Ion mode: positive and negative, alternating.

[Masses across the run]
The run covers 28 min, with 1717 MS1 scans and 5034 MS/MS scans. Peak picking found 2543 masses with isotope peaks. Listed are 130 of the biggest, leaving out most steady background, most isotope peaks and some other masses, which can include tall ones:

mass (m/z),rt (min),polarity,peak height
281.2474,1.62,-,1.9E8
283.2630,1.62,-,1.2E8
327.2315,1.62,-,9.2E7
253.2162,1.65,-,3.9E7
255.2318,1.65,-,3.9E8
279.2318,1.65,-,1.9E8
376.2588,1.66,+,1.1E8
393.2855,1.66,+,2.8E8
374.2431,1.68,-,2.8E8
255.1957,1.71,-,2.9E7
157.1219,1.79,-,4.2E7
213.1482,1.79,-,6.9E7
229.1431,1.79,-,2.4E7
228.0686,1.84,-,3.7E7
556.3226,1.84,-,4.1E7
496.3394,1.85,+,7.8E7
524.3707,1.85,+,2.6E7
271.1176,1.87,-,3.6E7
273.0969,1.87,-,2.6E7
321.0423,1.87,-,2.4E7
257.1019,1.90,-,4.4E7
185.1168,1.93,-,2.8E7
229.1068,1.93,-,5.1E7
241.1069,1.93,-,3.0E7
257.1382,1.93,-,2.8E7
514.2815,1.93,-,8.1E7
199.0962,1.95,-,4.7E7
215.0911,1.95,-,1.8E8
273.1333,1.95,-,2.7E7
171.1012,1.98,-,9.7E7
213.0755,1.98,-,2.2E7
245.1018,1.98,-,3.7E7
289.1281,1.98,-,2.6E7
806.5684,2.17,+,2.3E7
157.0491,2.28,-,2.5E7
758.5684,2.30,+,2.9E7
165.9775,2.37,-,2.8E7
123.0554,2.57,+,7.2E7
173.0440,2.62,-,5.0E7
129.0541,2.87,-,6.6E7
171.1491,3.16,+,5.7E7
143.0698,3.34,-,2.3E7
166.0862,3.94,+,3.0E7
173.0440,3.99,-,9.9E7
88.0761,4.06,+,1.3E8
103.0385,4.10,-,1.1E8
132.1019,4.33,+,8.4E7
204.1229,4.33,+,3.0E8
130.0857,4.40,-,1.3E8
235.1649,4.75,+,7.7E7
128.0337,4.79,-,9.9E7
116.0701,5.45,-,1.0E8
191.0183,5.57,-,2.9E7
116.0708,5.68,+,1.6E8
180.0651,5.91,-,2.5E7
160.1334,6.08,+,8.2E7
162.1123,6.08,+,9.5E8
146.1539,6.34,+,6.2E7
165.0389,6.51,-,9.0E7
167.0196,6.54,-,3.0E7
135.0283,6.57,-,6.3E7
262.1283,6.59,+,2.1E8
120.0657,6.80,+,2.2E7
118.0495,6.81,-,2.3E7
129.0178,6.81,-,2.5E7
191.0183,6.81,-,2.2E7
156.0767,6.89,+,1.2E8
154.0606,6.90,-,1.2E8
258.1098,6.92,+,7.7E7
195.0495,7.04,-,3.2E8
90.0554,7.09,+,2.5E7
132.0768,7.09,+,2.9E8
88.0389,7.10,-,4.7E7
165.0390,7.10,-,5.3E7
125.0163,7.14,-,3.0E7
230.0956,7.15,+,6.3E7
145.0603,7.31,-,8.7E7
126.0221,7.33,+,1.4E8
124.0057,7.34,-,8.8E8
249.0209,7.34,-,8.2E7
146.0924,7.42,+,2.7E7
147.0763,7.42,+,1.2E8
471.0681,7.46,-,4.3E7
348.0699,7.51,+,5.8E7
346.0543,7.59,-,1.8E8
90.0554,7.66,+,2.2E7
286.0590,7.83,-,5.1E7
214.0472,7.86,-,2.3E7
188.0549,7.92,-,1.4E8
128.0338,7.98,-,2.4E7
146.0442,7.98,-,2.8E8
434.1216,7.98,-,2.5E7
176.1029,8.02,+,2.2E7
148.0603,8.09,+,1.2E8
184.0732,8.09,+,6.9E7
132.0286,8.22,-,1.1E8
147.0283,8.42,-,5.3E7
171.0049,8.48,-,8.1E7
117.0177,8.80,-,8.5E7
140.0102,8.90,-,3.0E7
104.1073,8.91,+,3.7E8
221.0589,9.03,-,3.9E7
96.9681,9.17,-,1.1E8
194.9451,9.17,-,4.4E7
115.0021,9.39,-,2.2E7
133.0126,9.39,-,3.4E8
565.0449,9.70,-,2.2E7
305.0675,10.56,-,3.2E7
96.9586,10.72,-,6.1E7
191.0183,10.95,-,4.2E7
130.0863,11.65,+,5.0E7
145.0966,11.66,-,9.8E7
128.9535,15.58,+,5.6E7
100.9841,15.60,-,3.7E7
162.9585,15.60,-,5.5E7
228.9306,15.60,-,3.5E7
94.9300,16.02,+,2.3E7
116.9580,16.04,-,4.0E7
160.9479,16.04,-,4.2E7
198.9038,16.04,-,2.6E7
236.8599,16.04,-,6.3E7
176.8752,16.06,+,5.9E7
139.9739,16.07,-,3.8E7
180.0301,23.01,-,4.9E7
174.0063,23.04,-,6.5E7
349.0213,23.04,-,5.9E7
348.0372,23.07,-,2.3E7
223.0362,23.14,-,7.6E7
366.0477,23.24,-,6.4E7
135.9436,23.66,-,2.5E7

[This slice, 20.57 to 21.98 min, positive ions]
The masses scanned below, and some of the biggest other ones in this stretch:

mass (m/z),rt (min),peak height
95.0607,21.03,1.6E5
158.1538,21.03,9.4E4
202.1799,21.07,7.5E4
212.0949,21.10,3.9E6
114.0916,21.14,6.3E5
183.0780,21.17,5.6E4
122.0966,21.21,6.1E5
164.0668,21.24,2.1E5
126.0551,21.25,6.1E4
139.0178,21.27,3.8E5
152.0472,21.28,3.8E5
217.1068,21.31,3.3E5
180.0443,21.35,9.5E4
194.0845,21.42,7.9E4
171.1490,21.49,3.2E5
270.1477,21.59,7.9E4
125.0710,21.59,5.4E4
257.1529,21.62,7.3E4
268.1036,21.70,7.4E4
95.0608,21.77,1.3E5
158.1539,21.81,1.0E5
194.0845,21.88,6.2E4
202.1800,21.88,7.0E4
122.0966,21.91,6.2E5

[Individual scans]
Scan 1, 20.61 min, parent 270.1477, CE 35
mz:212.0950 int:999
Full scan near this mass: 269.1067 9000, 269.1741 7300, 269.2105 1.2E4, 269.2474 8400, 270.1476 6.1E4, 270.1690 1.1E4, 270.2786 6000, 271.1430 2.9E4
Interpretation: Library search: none. Tentative formulas, best first: C9H24N3O4S+, score 0.24.

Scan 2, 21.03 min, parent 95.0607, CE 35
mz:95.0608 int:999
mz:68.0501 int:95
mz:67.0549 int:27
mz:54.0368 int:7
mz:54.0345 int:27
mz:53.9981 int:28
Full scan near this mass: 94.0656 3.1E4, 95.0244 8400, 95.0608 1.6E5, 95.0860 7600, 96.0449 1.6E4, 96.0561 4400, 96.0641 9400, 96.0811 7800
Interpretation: Peaks explained: 68.0501 C4H6N+, 54.0345 C3H4N+. Ion C5H7N2+, likely [M+H]+ of C5H6N2; structure open. Estimated probability 0.87.

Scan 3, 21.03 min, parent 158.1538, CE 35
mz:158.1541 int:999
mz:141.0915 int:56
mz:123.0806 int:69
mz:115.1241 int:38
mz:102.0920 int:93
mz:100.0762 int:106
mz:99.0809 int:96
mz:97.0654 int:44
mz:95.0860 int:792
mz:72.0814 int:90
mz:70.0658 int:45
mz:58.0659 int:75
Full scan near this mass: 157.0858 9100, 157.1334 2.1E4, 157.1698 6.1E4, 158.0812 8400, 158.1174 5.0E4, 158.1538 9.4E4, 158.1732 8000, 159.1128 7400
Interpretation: Fragment formulas: 102.0920 C5H12NO+, 100.0762 C5H10NO+, 99.0809 C6H11O+, 95.0860 C7H11+. Ion C9H20NO+, likely [M+H]+ of C9H19NO; structure open. Estimated probability 0.72.

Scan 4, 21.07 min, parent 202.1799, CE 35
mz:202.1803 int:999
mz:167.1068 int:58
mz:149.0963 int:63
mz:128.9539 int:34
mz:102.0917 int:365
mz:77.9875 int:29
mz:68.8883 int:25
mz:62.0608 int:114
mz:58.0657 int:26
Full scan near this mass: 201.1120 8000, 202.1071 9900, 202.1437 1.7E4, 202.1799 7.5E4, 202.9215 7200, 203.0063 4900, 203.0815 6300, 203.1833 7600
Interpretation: Fragments: 102.0917 C5H12NO+, 62.0608 C2H8NO+. Likely 4-Hydroxy-1-(2-hydroxyethyl)-2,2,6,6-tetramethylpiperidine, CC1(C)CC(O)CC(C)(C)N1CCO or a close isomer (C11H23NO2, [M+H]+). Estimated probability 0.81.
Ranked candidates for C11H23NO2 [M+H]+: 4-Hydroxy-1-(2-hydroxyethyl)-2,2,6,6-tetramethylpiperidine, CC1(C)CC(O)CC(C)(C)N1CCO: 28%; not listed: 72%

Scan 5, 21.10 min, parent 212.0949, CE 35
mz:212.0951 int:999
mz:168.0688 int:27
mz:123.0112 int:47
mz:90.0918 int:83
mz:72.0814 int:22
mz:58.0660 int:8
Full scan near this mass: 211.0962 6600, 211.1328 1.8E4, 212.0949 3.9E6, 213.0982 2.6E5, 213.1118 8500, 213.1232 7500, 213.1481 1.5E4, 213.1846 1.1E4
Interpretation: Assigned ions: 168.0688 C5H14NO3S+, 123.0112 C3H7O3S+, 90.0918 C4H12NO+, 72.0814 C4H10N+. Ion formula C7H18NO4S+; adduct and structure open. Estimated probability 1.00. Likely class: Organic sulfonic acids and derivatives.

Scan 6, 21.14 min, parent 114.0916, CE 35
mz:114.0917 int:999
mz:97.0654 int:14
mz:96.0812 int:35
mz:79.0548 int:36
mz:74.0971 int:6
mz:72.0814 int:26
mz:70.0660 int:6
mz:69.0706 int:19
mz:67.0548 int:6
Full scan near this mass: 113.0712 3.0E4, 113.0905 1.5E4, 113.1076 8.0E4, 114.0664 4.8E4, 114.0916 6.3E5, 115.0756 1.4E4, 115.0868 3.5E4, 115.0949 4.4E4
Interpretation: Peaks explained: 96.0812 C6H10N+, 79.0548 C6H7+, 72.0814 C4H10N+, 69.0706 C5H9+. Likely Caprolactam, OC1=NCCCCC1 (C6H11NO, [M+H]+). Estimated probability 0.70.
Ranked candidates for C6H11NO [M+H]+: Caprolactam, OC1=NCCCCC1: 70%; not listed: 30%

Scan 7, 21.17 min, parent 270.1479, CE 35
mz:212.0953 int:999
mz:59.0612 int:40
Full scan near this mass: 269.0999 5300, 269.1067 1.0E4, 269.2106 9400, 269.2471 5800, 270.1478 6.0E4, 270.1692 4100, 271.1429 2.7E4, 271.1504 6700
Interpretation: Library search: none. Tentative formulas, best first: C9H24N3O4S+, score 0.50. The first would be C9H23N3O4S as [M+H]+. Under C9H24N3O4S+: assigned ions: 212.0953 C7H18NO4S+, 59.0612 C2H7N2+.

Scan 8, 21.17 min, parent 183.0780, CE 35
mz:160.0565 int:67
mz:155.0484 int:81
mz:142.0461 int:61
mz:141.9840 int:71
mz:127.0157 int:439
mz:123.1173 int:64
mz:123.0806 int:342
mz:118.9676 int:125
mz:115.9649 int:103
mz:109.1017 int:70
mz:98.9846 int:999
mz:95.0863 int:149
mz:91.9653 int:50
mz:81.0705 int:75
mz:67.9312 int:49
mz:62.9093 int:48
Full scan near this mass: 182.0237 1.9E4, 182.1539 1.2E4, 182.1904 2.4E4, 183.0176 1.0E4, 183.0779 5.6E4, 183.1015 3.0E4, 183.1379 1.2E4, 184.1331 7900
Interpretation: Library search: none. No formula scored well. Neutral losses: C4H8 to 127.0157. Low-mass fragments fit 95.0863 C7H11+. The spectrum may be mixed.

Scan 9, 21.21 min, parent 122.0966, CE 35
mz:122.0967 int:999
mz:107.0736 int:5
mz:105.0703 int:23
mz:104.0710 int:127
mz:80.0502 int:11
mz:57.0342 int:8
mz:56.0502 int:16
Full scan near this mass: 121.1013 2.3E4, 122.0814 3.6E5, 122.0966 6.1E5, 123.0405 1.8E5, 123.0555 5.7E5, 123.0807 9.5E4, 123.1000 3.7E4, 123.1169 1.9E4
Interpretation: Assigned product ions: 105.0703 C8H9+, 56.0502 C3H6N+. Ion formula C8H12N+; adduct and structure open.

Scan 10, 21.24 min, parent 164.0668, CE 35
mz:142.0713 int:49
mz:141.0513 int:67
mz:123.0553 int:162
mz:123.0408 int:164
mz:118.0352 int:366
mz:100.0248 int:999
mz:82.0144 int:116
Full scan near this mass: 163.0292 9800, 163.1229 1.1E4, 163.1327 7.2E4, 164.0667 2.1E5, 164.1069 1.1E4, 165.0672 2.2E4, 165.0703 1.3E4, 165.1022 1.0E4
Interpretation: Likely magnesium adduct ion: MgC6H10N3O+. Estimated probability 0.56.

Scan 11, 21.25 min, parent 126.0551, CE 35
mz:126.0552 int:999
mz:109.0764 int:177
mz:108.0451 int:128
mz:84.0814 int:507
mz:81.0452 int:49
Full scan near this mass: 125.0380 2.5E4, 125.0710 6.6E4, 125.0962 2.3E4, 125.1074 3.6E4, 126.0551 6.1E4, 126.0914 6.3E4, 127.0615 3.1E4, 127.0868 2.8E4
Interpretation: Ion C6H8NO2+, likely [M+H]+ of C6H7NO2; structure open. The spectrum may be mixed.

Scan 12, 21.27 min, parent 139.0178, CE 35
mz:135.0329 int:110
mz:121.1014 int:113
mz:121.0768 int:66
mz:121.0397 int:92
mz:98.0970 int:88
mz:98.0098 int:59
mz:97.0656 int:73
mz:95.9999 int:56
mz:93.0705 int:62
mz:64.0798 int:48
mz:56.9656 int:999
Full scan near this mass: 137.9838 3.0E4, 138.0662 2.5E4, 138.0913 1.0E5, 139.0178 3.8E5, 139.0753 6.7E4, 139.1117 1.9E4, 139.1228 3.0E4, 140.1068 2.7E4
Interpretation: Likely calcium adduct ion: CaC4H7N2O+. This scan alone may not settle the call. Estimated probability 0.90.

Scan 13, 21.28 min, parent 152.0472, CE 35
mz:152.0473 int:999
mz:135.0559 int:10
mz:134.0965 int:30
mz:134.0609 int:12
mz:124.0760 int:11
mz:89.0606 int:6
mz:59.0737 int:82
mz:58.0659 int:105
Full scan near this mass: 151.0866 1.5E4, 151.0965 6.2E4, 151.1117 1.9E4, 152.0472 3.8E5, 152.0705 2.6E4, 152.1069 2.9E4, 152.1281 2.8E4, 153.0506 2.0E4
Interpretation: Tentatively Caprolactam, OC1=NCCCCC1 (C6H11NO, [M+K]+). This ion alone may not settle the call. Estimated probability 0.67.

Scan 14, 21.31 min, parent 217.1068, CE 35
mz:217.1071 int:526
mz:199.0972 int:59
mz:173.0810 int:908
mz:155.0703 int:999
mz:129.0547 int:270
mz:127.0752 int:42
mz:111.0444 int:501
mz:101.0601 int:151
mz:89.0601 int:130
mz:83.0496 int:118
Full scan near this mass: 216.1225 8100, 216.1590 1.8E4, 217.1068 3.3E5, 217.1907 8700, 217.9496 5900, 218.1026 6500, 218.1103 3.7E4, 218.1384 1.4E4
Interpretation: Fragment formulas: 173.0810 C8H13O4+, 155.0703 C8H11O3+. Tentatively Lactone G (AA-DEG), O=C1CCCCC(=O)OCCOCCO1 (C10H16O5, [M+H]+). Estimated probability 0.62.
Ranked candidates for C10H16O5 [M+H]+: Lactone G (AA-DEG), O=C1CCCCC(=O)OCCOCCO1: 62%; not listed: 38%

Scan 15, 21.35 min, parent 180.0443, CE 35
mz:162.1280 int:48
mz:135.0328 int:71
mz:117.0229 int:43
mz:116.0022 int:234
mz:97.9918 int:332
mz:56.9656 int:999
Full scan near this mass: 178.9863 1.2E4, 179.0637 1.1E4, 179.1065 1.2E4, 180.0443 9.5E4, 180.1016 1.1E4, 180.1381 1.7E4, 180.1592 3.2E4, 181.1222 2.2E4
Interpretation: Likely calcium adduct ion: CaC6H10N3O+. Estimated probability 0.90.

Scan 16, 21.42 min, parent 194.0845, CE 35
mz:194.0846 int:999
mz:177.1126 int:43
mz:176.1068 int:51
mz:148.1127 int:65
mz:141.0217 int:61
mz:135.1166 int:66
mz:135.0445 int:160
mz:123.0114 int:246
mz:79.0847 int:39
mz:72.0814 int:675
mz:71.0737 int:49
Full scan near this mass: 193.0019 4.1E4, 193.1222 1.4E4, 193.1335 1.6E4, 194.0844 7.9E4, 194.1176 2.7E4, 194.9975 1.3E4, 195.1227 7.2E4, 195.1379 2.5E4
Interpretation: Peaks explained: 123.0114 C3H7O3S+, 72.0814 C4H10N+. Ion formula probably C7H16NO3S+. Estimated probability 0.77.

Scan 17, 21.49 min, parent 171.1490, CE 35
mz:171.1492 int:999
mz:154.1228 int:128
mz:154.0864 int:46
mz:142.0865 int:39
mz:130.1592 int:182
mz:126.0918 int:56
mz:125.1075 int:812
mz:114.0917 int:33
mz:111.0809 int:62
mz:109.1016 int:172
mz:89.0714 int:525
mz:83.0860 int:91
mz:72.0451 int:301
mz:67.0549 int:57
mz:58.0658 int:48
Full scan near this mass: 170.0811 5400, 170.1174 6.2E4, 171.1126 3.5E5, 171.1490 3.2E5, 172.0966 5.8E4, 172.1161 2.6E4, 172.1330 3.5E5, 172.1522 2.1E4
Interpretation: Fragment formulas: 125.1075 C7H13N2+, 89.0714 C3H9N2O+. Ion C9H19N2O+, likely [M+H]+ of C9H18N2O; structure open. Estimated probability 0.86. The spectrum may be mixed.

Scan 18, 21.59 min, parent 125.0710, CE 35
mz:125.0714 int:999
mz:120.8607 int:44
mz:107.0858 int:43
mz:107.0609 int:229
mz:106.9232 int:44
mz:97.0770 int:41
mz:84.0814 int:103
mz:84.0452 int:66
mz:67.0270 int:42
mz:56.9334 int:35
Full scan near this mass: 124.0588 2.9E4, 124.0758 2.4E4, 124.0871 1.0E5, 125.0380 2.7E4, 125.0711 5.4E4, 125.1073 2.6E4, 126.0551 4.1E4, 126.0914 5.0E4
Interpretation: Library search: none. No formula scored well. Neutral losses: H2O to 107.0609. Low-mass fragments fit 97.0770 C5H9N2+, 84.0452 C4H6NO+. Possible markers: 84.0452 (glutamate or glutamine fragment). The spectrum may be mixed.

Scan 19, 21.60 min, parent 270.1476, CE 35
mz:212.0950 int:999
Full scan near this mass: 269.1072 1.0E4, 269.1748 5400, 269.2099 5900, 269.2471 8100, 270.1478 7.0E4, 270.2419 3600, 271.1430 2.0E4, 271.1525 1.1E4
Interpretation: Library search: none. Tentative formulas, best first: C9H24N3O4S+, score 0.40.

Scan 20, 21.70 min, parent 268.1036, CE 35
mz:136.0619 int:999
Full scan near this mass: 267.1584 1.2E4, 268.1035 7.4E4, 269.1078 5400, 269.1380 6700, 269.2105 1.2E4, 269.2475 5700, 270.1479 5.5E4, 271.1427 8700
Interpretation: Ion formula probably C10H14N5O4+. Estimated probability 0.50.

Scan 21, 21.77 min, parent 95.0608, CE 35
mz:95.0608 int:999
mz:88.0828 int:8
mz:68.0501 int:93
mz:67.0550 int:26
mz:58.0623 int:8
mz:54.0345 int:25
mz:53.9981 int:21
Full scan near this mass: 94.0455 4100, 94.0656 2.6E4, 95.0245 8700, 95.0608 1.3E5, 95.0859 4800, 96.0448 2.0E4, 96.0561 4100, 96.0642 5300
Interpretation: Fragment formulas: 68.0501 C4H6N+, 54.0345 C3H4N+. Ion C5H7N2+, likely [M+H]+ of C5H6N2; structure open. Estimated probability 0.90.
Ranked candidates for C5H6N2 [M+H]+: Glutaronitrile, N#CCCCC#N: 15%; 2-methylpyrazine, Cc1cnccn1: 7%; not listed: 78%

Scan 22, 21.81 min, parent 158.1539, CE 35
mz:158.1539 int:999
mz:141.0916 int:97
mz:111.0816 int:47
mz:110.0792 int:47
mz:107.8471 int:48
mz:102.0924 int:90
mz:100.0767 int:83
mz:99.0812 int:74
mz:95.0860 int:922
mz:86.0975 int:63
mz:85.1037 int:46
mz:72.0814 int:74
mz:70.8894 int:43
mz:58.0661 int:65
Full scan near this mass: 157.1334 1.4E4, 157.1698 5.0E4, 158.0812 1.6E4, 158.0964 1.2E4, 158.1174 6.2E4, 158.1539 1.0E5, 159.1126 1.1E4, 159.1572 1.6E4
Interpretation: Fragments: 102.0924 C5H12NO+, 100.0767 C5H10NO+, 99.0812 C6H11O+, 95.0860 C7H11+, 72.0814 C4H10N+, 58.0661 C3H8N+. Ion formula C9H20NO+; adduct and structure open. Estimated probability 0.92.

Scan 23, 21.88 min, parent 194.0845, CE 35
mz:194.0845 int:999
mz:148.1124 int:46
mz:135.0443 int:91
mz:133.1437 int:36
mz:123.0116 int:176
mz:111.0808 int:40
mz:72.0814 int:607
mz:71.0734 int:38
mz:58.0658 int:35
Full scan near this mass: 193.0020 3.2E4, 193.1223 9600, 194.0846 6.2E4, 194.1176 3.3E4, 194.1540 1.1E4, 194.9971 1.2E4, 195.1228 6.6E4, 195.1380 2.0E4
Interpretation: Ion C7H16NO3S+, likely [M+H-H2O]+ of C7H17NO4S; structure open. This scan alone may not settle the call. Estimated probability 0.71.
Ranked candidates for C7H17NO4S [M+H-H2O]+: 3-[2-hydroxypropyl(methyl)amino]propane-1-sulfonic acid, CC(O)CN(C)CCCS(=O)(=O)O: 32%; not listed: 68%

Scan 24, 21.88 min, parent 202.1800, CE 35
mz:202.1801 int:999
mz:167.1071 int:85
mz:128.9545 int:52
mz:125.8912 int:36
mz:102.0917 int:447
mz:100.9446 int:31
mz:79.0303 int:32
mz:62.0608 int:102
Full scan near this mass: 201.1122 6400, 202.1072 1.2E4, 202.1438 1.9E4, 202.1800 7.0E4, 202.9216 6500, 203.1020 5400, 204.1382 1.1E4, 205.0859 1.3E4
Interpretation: Assigned product ions: 102.0917 C5H12NO+, 62.0608 C2H8NO+. Likely 4-Hydroxy-1-(2-hydroxyethyl)-2,2,6,6-tetramethylpiperidine, CC1(C)CC(O)CC(C)(C)N1CCO or a close isomer (C11H23NO2, [M+H]+). Estimated probability 0.82.
Ranked candidates for C11H23NO2 [M+H]+: 4-Hydroxy-1-(2-hydroxyethyl)-2,2,6,6-tetramethylpiperidine, CC1(C)CC(O)CC(C)(C)N1CCO: 28%; not listed: 72%

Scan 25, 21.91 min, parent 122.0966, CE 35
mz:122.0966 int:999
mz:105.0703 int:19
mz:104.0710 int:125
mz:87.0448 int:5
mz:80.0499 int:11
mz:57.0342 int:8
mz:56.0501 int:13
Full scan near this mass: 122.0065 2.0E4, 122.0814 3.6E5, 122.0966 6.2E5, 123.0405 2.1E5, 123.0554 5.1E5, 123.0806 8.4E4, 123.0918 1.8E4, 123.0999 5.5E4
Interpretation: Peaks explained: 105.0703 C8H9+, 80.0499 C5H6N+, 56.0501 C3H6N+. Ion formula C8H12N+; adduct and structure open.

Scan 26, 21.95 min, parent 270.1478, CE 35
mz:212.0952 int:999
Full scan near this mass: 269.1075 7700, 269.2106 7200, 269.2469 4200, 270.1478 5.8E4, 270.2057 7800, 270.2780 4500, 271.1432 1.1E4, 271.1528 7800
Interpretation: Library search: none. Tentative formulas, best first: C9H24N3O4S+, score 0.09.

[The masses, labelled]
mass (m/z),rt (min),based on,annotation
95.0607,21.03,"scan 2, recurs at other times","probably C5H6N2 [M+H]+ (perhaps background, or a peak's tail)"
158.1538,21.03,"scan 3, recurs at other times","probably C9H19NO [M+H]+ (perhaps background, or a peak's tail)"
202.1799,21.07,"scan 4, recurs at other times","likely 4-Hydroxy-1-(2-hydroxyethyl)-2,2,6,6-tetramethylpiperidine or an isomer, C11H23NO2 [M+H]+, usually a lab contaminant (perhaps background, or a peak's tail)"
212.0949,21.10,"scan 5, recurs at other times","C7H18NO4S+ (perhaps background, or a peak's tail)"
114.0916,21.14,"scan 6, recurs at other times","likely Caprolactam, C6H11NO [M+H]+, usually a lab contaminant (perhaps background, or a peak's tail)"
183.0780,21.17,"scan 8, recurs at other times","not assigned (perhaps background, or a peak's tail)"
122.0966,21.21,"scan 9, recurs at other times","probably C8H12N+ (perhaps background, or a peak's tail)"
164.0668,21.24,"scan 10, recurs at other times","probably a magnesium adduct ion (perhaps background, or a peak's tail)"
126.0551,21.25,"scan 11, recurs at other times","probably C6H7NO2 [M+H]+ (the spectrum may be mixed) (perhaps background, or a peak's tail)"
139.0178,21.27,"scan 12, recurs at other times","probably a calcium adduct ion (perhaps background, or a peak's tail)"
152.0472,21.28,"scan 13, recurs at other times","tentatively Caprolactam, C6H11NO [M+K]+, usually a lab contaminant (perhaps background, or a peak's tail)"
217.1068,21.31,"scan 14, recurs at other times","tentatively Lactone G (AA-DEG), C10H16O5 [M+H]+, usually a lab contaminant (perhaps background, or a peak's tail)"
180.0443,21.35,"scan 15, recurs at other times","probably a calcium adduct ion (perhaps background, or a peak's tail)"
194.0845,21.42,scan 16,tentatively C7H16NO3S+
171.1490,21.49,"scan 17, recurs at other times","probably C9H18N2O [M+H]+ (the spectrum may be mixed) (perhaps background, or a peak's tail)"
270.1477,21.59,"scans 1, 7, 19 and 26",not assigned
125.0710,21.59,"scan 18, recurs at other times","not assigned (perhaps background, or a peak's tail)"
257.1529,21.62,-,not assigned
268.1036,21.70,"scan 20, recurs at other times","tentatively C10H14N5O4+ (perhaps background, or a peak's tail)"
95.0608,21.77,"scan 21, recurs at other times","probably C5H6N2 [M+H]+ (perhaps background, or a peak's tail)"
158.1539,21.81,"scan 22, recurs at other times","C9H20NO+ (perhaps background, or a peak's tail)"
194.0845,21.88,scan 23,probably C7H17NO4S [M+H-H2O]+
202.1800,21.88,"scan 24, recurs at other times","likely 4-Hydroxy-1-(2-hydroxyethyl)-2,2,6,6-tetramethylpiperidine or an isomer, C11H23NO2 [M+H]+, usually a lab contaminant (perhaps background, or a peak's tail)"
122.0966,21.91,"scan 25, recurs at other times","probably C8H12N+ (perhaps background, or a peak's tail)"